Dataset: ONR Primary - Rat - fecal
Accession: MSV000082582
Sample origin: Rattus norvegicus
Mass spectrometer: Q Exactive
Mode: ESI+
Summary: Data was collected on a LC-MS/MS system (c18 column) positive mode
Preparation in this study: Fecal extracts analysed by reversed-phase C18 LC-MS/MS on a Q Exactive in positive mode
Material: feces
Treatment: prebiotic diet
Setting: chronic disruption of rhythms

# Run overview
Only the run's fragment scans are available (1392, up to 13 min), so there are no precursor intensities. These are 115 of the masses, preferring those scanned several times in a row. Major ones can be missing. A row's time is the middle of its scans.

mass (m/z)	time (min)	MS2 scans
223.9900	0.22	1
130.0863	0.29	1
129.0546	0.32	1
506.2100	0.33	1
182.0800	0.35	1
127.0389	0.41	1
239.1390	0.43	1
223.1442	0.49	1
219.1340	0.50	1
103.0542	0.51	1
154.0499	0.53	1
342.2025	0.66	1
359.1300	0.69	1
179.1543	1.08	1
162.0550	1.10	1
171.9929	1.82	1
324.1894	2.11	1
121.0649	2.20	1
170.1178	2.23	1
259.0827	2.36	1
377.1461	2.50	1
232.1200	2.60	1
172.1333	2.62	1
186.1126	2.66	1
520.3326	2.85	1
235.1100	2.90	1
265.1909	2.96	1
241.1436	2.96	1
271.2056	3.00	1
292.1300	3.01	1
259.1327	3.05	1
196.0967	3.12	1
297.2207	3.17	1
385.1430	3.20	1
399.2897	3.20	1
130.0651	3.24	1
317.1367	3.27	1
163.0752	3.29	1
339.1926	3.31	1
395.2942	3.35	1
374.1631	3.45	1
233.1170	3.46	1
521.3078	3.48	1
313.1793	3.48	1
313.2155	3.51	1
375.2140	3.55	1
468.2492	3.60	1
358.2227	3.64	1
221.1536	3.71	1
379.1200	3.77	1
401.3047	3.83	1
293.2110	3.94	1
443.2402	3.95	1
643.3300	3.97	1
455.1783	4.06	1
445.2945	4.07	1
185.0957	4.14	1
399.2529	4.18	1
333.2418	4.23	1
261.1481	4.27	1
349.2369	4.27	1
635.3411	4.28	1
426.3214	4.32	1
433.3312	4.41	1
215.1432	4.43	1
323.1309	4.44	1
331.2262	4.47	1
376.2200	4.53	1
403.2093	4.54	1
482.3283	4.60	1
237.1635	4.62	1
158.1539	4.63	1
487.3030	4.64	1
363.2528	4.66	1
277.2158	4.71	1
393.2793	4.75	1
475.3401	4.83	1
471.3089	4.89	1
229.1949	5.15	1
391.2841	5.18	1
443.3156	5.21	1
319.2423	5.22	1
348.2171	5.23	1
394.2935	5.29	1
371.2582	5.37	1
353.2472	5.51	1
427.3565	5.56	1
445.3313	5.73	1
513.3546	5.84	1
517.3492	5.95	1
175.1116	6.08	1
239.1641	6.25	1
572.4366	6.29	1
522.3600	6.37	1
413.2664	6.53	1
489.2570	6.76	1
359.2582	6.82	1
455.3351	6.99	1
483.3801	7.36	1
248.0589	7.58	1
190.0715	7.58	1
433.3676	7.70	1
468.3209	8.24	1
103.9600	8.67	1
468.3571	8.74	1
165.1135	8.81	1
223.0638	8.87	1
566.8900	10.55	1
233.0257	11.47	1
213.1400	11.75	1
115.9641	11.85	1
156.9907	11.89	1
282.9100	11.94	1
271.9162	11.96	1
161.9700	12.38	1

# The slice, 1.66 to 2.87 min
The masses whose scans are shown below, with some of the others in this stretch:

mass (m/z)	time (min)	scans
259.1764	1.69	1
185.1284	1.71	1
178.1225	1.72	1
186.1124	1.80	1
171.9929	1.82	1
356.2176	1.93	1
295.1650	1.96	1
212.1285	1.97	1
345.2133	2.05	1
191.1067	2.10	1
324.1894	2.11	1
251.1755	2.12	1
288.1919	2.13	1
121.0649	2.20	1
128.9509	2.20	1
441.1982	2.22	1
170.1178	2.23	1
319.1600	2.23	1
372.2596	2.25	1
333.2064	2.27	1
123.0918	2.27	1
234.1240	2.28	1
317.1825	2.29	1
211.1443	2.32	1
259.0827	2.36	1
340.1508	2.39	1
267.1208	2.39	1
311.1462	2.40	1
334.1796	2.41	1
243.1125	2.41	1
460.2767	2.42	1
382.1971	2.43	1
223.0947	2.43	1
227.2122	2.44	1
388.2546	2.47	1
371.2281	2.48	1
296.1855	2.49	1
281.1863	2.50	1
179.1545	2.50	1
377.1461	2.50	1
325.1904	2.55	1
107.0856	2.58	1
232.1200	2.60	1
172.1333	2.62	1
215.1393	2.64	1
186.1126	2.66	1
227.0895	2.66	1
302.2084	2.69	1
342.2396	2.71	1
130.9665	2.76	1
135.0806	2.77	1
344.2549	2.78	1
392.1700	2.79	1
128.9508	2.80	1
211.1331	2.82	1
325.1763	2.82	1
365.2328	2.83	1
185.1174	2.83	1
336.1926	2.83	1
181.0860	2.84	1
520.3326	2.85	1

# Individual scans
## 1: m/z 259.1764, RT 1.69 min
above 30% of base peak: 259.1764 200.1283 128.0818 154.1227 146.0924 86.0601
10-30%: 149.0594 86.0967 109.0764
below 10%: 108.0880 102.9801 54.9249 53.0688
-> Likely formula C11H22N4O3 ([M+H]+, ion C11H23N4O3+). Confidence 0.97. Likely class: Carboxylic acids and derivatives.
Annotated peaks: m/z 86.0601 C4H8NO+; m/z 86.0967 C5H12N+; m/z 109.0764 C6H9N2+; m/z 128.0818 C5H10N3O+; m/z 146.0924 C5H12N3O2+; m/z 154.1227 C9H16NO+; m/z 200.1283 C10H18NO3+; m/z 259.1764 C11H23N4O3+ precursor

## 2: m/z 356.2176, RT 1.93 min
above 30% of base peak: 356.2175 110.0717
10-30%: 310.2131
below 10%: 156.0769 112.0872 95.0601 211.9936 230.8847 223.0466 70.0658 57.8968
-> Likely formula C17H29N3O5 ([M+H]+, ion C17H30N3O5+). Confidence 0.84. Likely class: Carboxylic acids and derivatives.
Annotated peaks: m/z 70.0658 C4H8N+; m/z 95.0601 C5H7N2+; m/z 110.0717 C5H8N3+; m/z 112.0872 C5H10N3+; m/z 156.0769 C6H10N3O2+; m/z 310.2131 C16H28N3O3+; m/z 356.2175 C17H30N3O5+ precursor

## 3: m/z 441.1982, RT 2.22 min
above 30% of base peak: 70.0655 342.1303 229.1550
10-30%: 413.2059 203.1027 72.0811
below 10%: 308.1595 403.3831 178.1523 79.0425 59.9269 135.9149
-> Small ions: 72.0811 C4H10N+, 70.0655 C4H8N+.

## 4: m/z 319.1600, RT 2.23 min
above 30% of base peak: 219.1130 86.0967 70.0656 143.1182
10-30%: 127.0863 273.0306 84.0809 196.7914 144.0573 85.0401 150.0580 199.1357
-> Small ions: 143.1182 C7H15N2O+, 86.0967 C5H12N+, 85.0401 C3H5N2O+, 84.0809 C5H10N+, 70.0656 C4H8N+.

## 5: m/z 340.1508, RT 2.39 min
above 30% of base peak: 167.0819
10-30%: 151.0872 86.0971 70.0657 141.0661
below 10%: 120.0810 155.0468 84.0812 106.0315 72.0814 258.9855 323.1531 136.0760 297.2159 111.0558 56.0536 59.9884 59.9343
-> Small ions: 167.0819 C8H11N2O2+, 151.0872 C8H11N2O+, 141.0661 C6H9N2O2+, 136.0760 C8H10NO+, 120.0810 C8H10N+, 111.0558 C5H7N2O+, 86.0971 C5H12N+, 84.0812 C5H10N+, 72.0814 C4H10N+, 70.0657 C4H8N+. Ranked ion formulas (unconfirmed): C15H22N3O6+ 0.20.

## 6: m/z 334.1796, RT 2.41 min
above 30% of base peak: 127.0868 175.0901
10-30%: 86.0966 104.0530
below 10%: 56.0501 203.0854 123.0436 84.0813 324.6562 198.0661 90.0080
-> Likely formula C14H27N3O4S ([M+H]+, ion C14H28N3O4S+). Confidence 0.98.
Annotated peaks: m/z 56.0501 C3H6N+; m/z 84.0813 C5H10N+; m/z 86.0966 C5H12N+; m/z 90.0080 C4N3+; m/z 104.0530 C4H10NS+; m/z 123.0436 C7H7O2+; m/z 127.0868 C6H11N2O+; m/z 175.0901 C7H15N2OS+; m/z 203.0854 C8H15N2O2S+

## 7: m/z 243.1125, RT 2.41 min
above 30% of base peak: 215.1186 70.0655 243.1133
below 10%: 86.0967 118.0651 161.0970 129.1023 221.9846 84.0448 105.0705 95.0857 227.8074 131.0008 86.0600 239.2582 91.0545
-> The ion is C14H15N2O2+. Confidence 1.00.
Annotated peaks: m/z 70.0655 C4H8N+; m/z 84.0448 C4H6NO+; m/z 86.0600 C4H8NO+; m/z 95.0857 C7H11+; m/z 105.0705 C8H9+; m/z 118.0651 C8H8N+; m/z 161.0970 C11H13O+; m/z 215.1186 C13H15N2O+; m/z 243.1133 C14H15N2O2+ precursor

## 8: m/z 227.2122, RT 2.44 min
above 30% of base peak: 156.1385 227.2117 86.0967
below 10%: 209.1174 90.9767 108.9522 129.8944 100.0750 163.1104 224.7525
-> The ion is C13H27N2O+. Confidence 0.99.
Annotated peaks: m/z 86.0967 C5H12N+; m/z 100.0750 C5H10NO+; m/z 156.1385 C9H18NO+; m/z 227.2117 C13H27N2O+ precursor

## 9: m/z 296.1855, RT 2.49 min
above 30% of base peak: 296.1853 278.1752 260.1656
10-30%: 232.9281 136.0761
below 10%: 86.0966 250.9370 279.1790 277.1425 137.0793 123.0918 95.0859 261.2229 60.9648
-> Likely formula C16H25NO4 ([M+H]+, ion C16H26NO4+). Confidence 0.74.
Possible structures for C16H25NO4 [M+H]+ (probability): Serratanidine, CC1(O)CC(O)C23CCCN4CCCC42C(=O)CC3C1O: 0.13; CC1CC(=O)C23CCCN4CCCC2(O)C4(O)CC3C1O: 0.07; CC1CC23C4CCC[N+]2([O-])CCCC3(O)C(CC4=O)C1O: 0.03; not listed: 0.77
Annotated peaks: m/z 86.0966 C5H12N+; m/z 95.0859 C7H11+; m/z 136.0761 C8H10NO+; m/z 260.1656 C16H22NO2+; m/z 278.1752 C16H24NO3+; m/z 296.1853 C16H26NO4+ precursor

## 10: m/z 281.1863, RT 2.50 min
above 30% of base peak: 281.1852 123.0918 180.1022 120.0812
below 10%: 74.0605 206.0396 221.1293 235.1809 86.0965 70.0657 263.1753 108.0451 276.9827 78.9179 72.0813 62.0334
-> Tentative composition C15H25N2O3+. Another ion of the same compound would help confirm this. Confidence 0.53.
Annotated peaks: m/z 70.0657 C4H8N+; m/z 72.0813 C4H10N+; m/z 74.0605 C3H8NO+; m/z 86.0965 C5H12N+; m/z 108.0451 C6H6NO+; m/z 120.0812 C8H10N+; m/z 123.0918 C7H11N2+; m/z 180.1022 C10H14NO2+; m/z 221.1293 C12H17N2O2+; m/z 235.1809 C14H23N2O+; m/z 263.1753 C15H23N2O2+; m/z 281.1852 C15H25N2O3+ precursor

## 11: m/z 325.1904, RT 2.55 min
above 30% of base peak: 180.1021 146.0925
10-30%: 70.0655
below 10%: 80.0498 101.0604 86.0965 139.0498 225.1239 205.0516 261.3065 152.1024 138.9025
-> Ranked ion formulas (unconfirmed): C12H29N4O4S+ 0.61. Top candidate: [M+H]+ of C12H28N4O4S. Assuming C12H29N4O4S+: assigned product ions: 180.1021 C10H14NO2+, 146.0925 C5H12N3O2+, 139.0498 C6H7N2O2+, 101.0604 C5H9O2+, 86.0965 C5H12N+, 80.0498 C5H6N+, 70.0655 C4H8N+.

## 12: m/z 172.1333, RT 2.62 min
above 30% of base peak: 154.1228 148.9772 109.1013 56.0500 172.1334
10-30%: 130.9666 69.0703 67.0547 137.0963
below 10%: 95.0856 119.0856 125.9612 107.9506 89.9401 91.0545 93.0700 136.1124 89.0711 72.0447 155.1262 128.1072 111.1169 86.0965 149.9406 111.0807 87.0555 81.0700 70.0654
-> Likely formula C9H17NO2 ([M+H]+, ion C9H18NO2+). Confidence 0.81.
Possible structures for C9H17NO2 [M+H]+ (probability): gabapentin, NCC1(CC(=O)O)CCCCC1: 0.35; not listed: 0.65
Annotated peaks: m/z 56.0500 C3H6N+; m/z 67.0547 C5H7+; m/z 69.0703 C5H9+; m/z 72.0447 C3H6NO+; m/z 86.0965 C5H12N+; m/z 91.0545 C7H7+; m/z 93.0700 C7H9+; m/z 95.0856 C7H11+; m/z 109.1013 C8H13+; m/z 111.1169 C8H15+; m/z 119.0856 C9H11+; m/z 128.1072 C7H14NO+; m/z 136.1124 C9H14N+; m/z 137.0963 C9H13O+; m/z 154.1228 C9H16NO+; m/z 172.1334 C9H18NO2+ precursor

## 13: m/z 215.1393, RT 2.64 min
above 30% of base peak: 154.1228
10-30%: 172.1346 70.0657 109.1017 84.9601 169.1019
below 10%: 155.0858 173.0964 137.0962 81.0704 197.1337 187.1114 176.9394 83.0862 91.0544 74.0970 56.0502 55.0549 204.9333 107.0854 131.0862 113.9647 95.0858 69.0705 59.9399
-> Likely formula C10H18N2O3 ([M+H]+, ion C10H19N2O3+). Confidence 0.92.
Possible structures for C10H18N2O3 [M+H]+ (probability): Dethiobiotin, CC1NC(=O)NC1CCCCCC(=O)O: 0.15; not listed: 0.85
Annotated peaks: m/z 55.0549 C4H7+; m/z 56.0502 C3H6N+; m/z 70.0657 C4H8N+; m/z 74.0970 C4H12N+; m/z 81.0704 C6H9+; m/z 83.0862 C6H11+; m/z 91.0544 C7H7+; m/z 107.0854 C8H11+; m/z 109.1017 C8H13+; m/z 137.0962 C9H13O+; m/z 154.1228 C9H16NO+

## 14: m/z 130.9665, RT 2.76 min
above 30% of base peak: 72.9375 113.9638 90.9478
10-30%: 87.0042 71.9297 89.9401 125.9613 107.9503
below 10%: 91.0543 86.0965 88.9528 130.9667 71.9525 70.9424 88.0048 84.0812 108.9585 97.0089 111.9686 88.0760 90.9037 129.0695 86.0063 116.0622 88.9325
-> Reads as inorganic or metal-containing ion. Confidence 0.80.

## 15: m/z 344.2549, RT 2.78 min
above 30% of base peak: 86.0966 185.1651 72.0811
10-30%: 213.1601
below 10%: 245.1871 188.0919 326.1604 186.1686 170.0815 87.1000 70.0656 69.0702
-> Likely formula C17H33N3O4 ([M+H]+, ion C17H34N3O4+). Confidence 0.99. Likely class: Polypeptides.
Possible structures for C17H33N3O4 [M+H]+ (probability): Val-Ile-Ile, CCC(C)C(NC(=O)C(NC(=O)C(N)C(C)C)C(C)CC)C(=O)O: 0.06; Val-Ile-Leu, CCC(C)C(NC(=O)C(N)C(C)C)C(=O)NC(CC(C)C)C(=O)O: 0.04; Val-Leu-Ile, CCC(C)C(NC(=O)C(CC(C)C)NC(=O)C(N)C(C)C)C(=O)O: 0.03; not listed: 0.87
Annotated peaks: m/z 72.0811 C4H10N+; m/z 86.0966 C5H12N+; m/z 170.0815 C8H12NO3+; m/z 185.1651 C10H21N2O+; m/z 188.0919 C8H14NO4+; m/z 213.1601 C11H21N2O2+; m/z 245.1871 C12H25N2O3+

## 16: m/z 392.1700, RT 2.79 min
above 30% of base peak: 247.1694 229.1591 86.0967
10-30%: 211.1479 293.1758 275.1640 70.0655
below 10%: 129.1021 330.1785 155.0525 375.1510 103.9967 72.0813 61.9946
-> Ranked ion formulas (unconfirmed): C20H26NO7+ 0.90. Assuming C20H26NO7+: assigned product ions: 293.1758 C17H25O4+, 275.1640 C17H23O3+, 247.1694 C16H23O2+, 229.1591 C16H21O+, 211.1479 C16H19+.

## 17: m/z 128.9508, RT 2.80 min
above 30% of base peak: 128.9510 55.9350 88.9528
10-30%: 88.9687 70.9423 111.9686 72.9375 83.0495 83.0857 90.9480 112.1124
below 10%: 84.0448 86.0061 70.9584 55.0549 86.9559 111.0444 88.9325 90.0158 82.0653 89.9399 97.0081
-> Probably not a sample metabolite as such: iron adduct ion, FeC2H3NO2+. Confidence 0.97.

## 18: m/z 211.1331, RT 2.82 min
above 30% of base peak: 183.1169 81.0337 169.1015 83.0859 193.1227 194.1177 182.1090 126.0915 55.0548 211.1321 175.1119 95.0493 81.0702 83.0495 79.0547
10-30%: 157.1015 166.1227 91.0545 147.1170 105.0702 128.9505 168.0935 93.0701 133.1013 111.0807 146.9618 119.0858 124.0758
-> Likely formula C12H18O3 ([M+H]+, ion C12H19O3+). Confidence 0.93.
Possible structures for C12H18O3 [M+H]+ (probability): 2-furan-octanoic acid, O=C(O)CCCCCCCc1ccco1: 0.48; not listed: 0.52
Annotated peaks: m/z 55.0548 C4H7+; m/z 79.0547 C6H7+; m/z 81.0337 C5H5O+; m/z 81.0702 C6H9+; m/z 83.0495 C5H7O+; m/z 83.0859 C6H11+; m/z 91.0545 C7H7+; m/z 93.0701 C7H9+; m/z 95.0493 C6H7O+; m/z 105.0702 C8H9+; m/z 111.0807 C7H11O+; m/z 119.0858 C9H11+; m/z 133.1013 C10H13+; m/z 147.1170 C11H15+; m/z 157.1015 C12H13+; m/z 175.1119 C12H15O+; m/z 193.1227 C12H17O2+; m/z 211.1321 C12H19O3+ precursor

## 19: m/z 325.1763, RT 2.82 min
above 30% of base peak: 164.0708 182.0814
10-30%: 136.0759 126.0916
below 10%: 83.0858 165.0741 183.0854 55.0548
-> Tentative composition C16H25N2O5+. The call may need more than this one scan. Confidence 0.59.
Annotated peaks: m/z 83.0858 C6H11+; m/z 126.0916 C7H12NO+; m/z 136.0759 C8H10NO+; m/z 164.0708 C9H10NO2+; m/z 182.0814 C9H12NO3+

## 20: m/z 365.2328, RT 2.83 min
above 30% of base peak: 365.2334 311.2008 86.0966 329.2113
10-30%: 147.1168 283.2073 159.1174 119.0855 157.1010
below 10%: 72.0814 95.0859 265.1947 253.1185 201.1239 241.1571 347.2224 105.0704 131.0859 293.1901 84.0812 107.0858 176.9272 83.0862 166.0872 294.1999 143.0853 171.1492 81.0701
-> Precursor loses H2O to 347.2224, 2 H2O to 329.2113, 3 H2O to 311.2008. Small ions: 171.1492 C9H19N2O+, 159.1174 C12H15+, 157.1010 C12H13+, 147.1168 C11H15+, 143.0853 C11H11+, 131.0859 C10H11+, 119.0855 C9H11+, 107.0858 C8H11+, 105.0704 C8H9+, 95.0859 C7H11+, 86.0966 C5H12N+, 84.0812 C5H10N+, 83.0862 C6H11+, 81.0701 C6H9+, 72.0814 C4H10N+.

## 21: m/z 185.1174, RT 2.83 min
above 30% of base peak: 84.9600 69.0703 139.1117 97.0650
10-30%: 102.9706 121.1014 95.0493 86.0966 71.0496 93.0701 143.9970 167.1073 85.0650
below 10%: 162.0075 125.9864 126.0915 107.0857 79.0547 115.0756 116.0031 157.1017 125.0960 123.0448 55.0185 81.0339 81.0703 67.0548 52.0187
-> Precursor loses H2O to 167.1073, CH2O2 to 139.1117, CH2O2 + H2O to 121.1014. Small ions: 167.1073 C10H15O2+, 139.1117 C9H15O+, 126.0915 C7H12NO+, 121.1014 C9H13+, 97.0650 C6H9O+, 95.0493 C6H7O+, 93.0701 C7H9+, 85.0650 C5H9O+, 71.0496 C4H7O+, 69.0703 C5H9+.

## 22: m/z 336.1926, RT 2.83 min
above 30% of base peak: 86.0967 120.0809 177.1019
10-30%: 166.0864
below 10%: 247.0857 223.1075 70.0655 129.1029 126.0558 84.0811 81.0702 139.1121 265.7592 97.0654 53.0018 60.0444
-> Tentatively Ile-Gly-Phe, CCC(C)C(N)C(=O)NCC(=O)NC(Cc1ccccc1)C(=O)O or a related isomer (C17H25N3O4, [M+H]+). Confidence 0.57. Likely class: Polypeptides.
Annotated peaks: m/z 53.0018 C3HO+; m/z 60.0444 C2H6NO+; m/z 70.0655 C4H8N+; m/z 81.0702 C6H9+; m/z 84.0811 C5H10N+; m/z 86.0967 C5H12N+; m/z 97.0654 C6H9O+; m/z 120.0809 C8H10N+; m/z 126.0558 C6H8NO2+; m/z 129.1029 C6H13N2O+; m/z 139.1121 C9H15O+; m/z 166.0864 C9H12NO2+; m/z 177.1019 C10H13N2O+; m/z 223.1075 C11H15N2O3+

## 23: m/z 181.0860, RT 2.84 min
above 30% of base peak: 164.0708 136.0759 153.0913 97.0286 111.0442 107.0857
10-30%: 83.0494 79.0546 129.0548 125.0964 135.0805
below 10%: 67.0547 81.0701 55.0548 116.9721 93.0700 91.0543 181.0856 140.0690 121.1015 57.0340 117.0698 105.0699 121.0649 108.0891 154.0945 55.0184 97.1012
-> Tentative composition C10H13O3+. Confidence 0.73.
Annotated peaks: m/z 55.0548 C4H7+; m/z 67.0547 C5H7+; m/z 79.0546 C6H7+; m/z 81.0701 C6H9+; m/z 83.0494 C5H7O+; m/z 91.0543 C7H7+; m/z 93.0700 C7H9+; m/z 97.0286 C5H5O2+; m/z 107.0857 C8H11+; m/z 111.0442 C6H7O2+; m/z 125.0964 C8H13O+; m/z 129.0548 C6H9O3+; m/z 135.0805 C9H11O+; m/z 153.0913 C9H13O2+; m/z 181.0856 C10H13O3+ precursor

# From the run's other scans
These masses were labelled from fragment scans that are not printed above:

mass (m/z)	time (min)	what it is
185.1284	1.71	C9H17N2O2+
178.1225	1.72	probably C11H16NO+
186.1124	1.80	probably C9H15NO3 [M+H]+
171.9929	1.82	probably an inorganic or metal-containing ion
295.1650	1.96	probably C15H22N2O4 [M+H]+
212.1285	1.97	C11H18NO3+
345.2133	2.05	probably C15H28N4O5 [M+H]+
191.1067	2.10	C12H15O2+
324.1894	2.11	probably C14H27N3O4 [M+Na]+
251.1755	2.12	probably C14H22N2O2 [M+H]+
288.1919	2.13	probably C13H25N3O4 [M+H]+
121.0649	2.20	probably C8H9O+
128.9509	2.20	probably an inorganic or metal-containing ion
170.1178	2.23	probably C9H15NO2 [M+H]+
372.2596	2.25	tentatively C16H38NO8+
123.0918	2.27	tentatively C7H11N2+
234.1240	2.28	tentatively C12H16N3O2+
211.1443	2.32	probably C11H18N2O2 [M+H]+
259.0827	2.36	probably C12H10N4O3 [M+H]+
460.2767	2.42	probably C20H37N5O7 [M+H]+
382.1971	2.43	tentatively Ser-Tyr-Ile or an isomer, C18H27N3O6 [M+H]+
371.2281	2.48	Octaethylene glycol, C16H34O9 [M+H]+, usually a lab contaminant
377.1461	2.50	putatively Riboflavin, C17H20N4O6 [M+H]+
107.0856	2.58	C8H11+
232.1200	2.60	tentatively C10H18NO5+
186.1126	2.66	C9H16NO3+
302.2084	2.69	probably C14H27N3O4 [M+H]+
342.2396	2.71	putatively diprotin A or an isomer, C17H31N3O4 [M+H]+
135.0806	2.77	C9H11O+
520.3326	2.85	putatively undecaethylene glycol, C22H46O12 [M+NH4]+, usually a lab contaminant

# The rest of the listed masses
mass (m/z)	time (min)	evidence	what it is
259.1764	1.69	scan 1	probably C11H22N4O3 [M+H]+
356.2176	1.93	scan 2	probably C17H29N3O5 [M+H]+
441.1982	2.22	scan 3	unassigned
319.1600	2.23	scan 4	unassigned
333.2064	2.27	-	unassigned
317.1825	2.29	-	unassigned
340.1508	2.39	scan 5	unassigned
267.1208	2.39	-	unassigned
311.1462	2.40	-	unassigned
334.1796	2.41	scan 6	probably C14H27N3O4S [M+H]+
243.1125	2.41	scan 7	C14H15N2O2+
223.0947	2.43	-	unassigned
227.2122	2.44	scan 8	C13H27N2O+
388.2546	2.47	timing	probably [M+NH4]+ of the molecule that gives 371.2281 (Octaethylene glycol), usually a lab contaminant
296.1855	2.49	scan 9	probably C16H25NO4 [M+H]+
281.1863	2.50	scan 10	tentatively C15H25N2O3+
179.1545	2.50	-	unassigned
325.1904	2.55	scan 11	unassigned
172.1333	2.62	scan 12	probably C9H17NO2 [M+H]+
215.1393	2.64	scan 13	probably C10H18N2O3 [M+H]+
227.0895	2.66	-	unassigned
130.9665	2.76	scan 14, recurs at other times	probably an inorganic or metal-containing ion (perhaps background, or a peak's tail)
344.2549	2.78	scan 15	probably C17H33N3O4 [M+H]+
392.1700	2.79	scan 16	unassigned
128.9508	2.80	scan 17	probably an iron adduct ion
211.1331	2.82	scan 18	probably C12H18O3 [M+H]+
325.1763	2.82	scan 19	tentatively C16H25N2O5+
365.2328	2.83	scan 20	unassigned
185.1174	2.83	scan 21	unassigned
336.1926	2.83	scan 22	tentatively Ile-Gly-Phe or an isomer, C17H25N3O4 [M+H]+
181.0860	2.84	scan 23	tentatively C10H13O3+

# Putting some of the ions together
- At 2.48 min, 2 masses probably come from one molecule, Octaethylene glycol (C16H34O9), usually a lab contaminant: 371.2281 [M+H]+ and 388.2546 [M+NH4]+.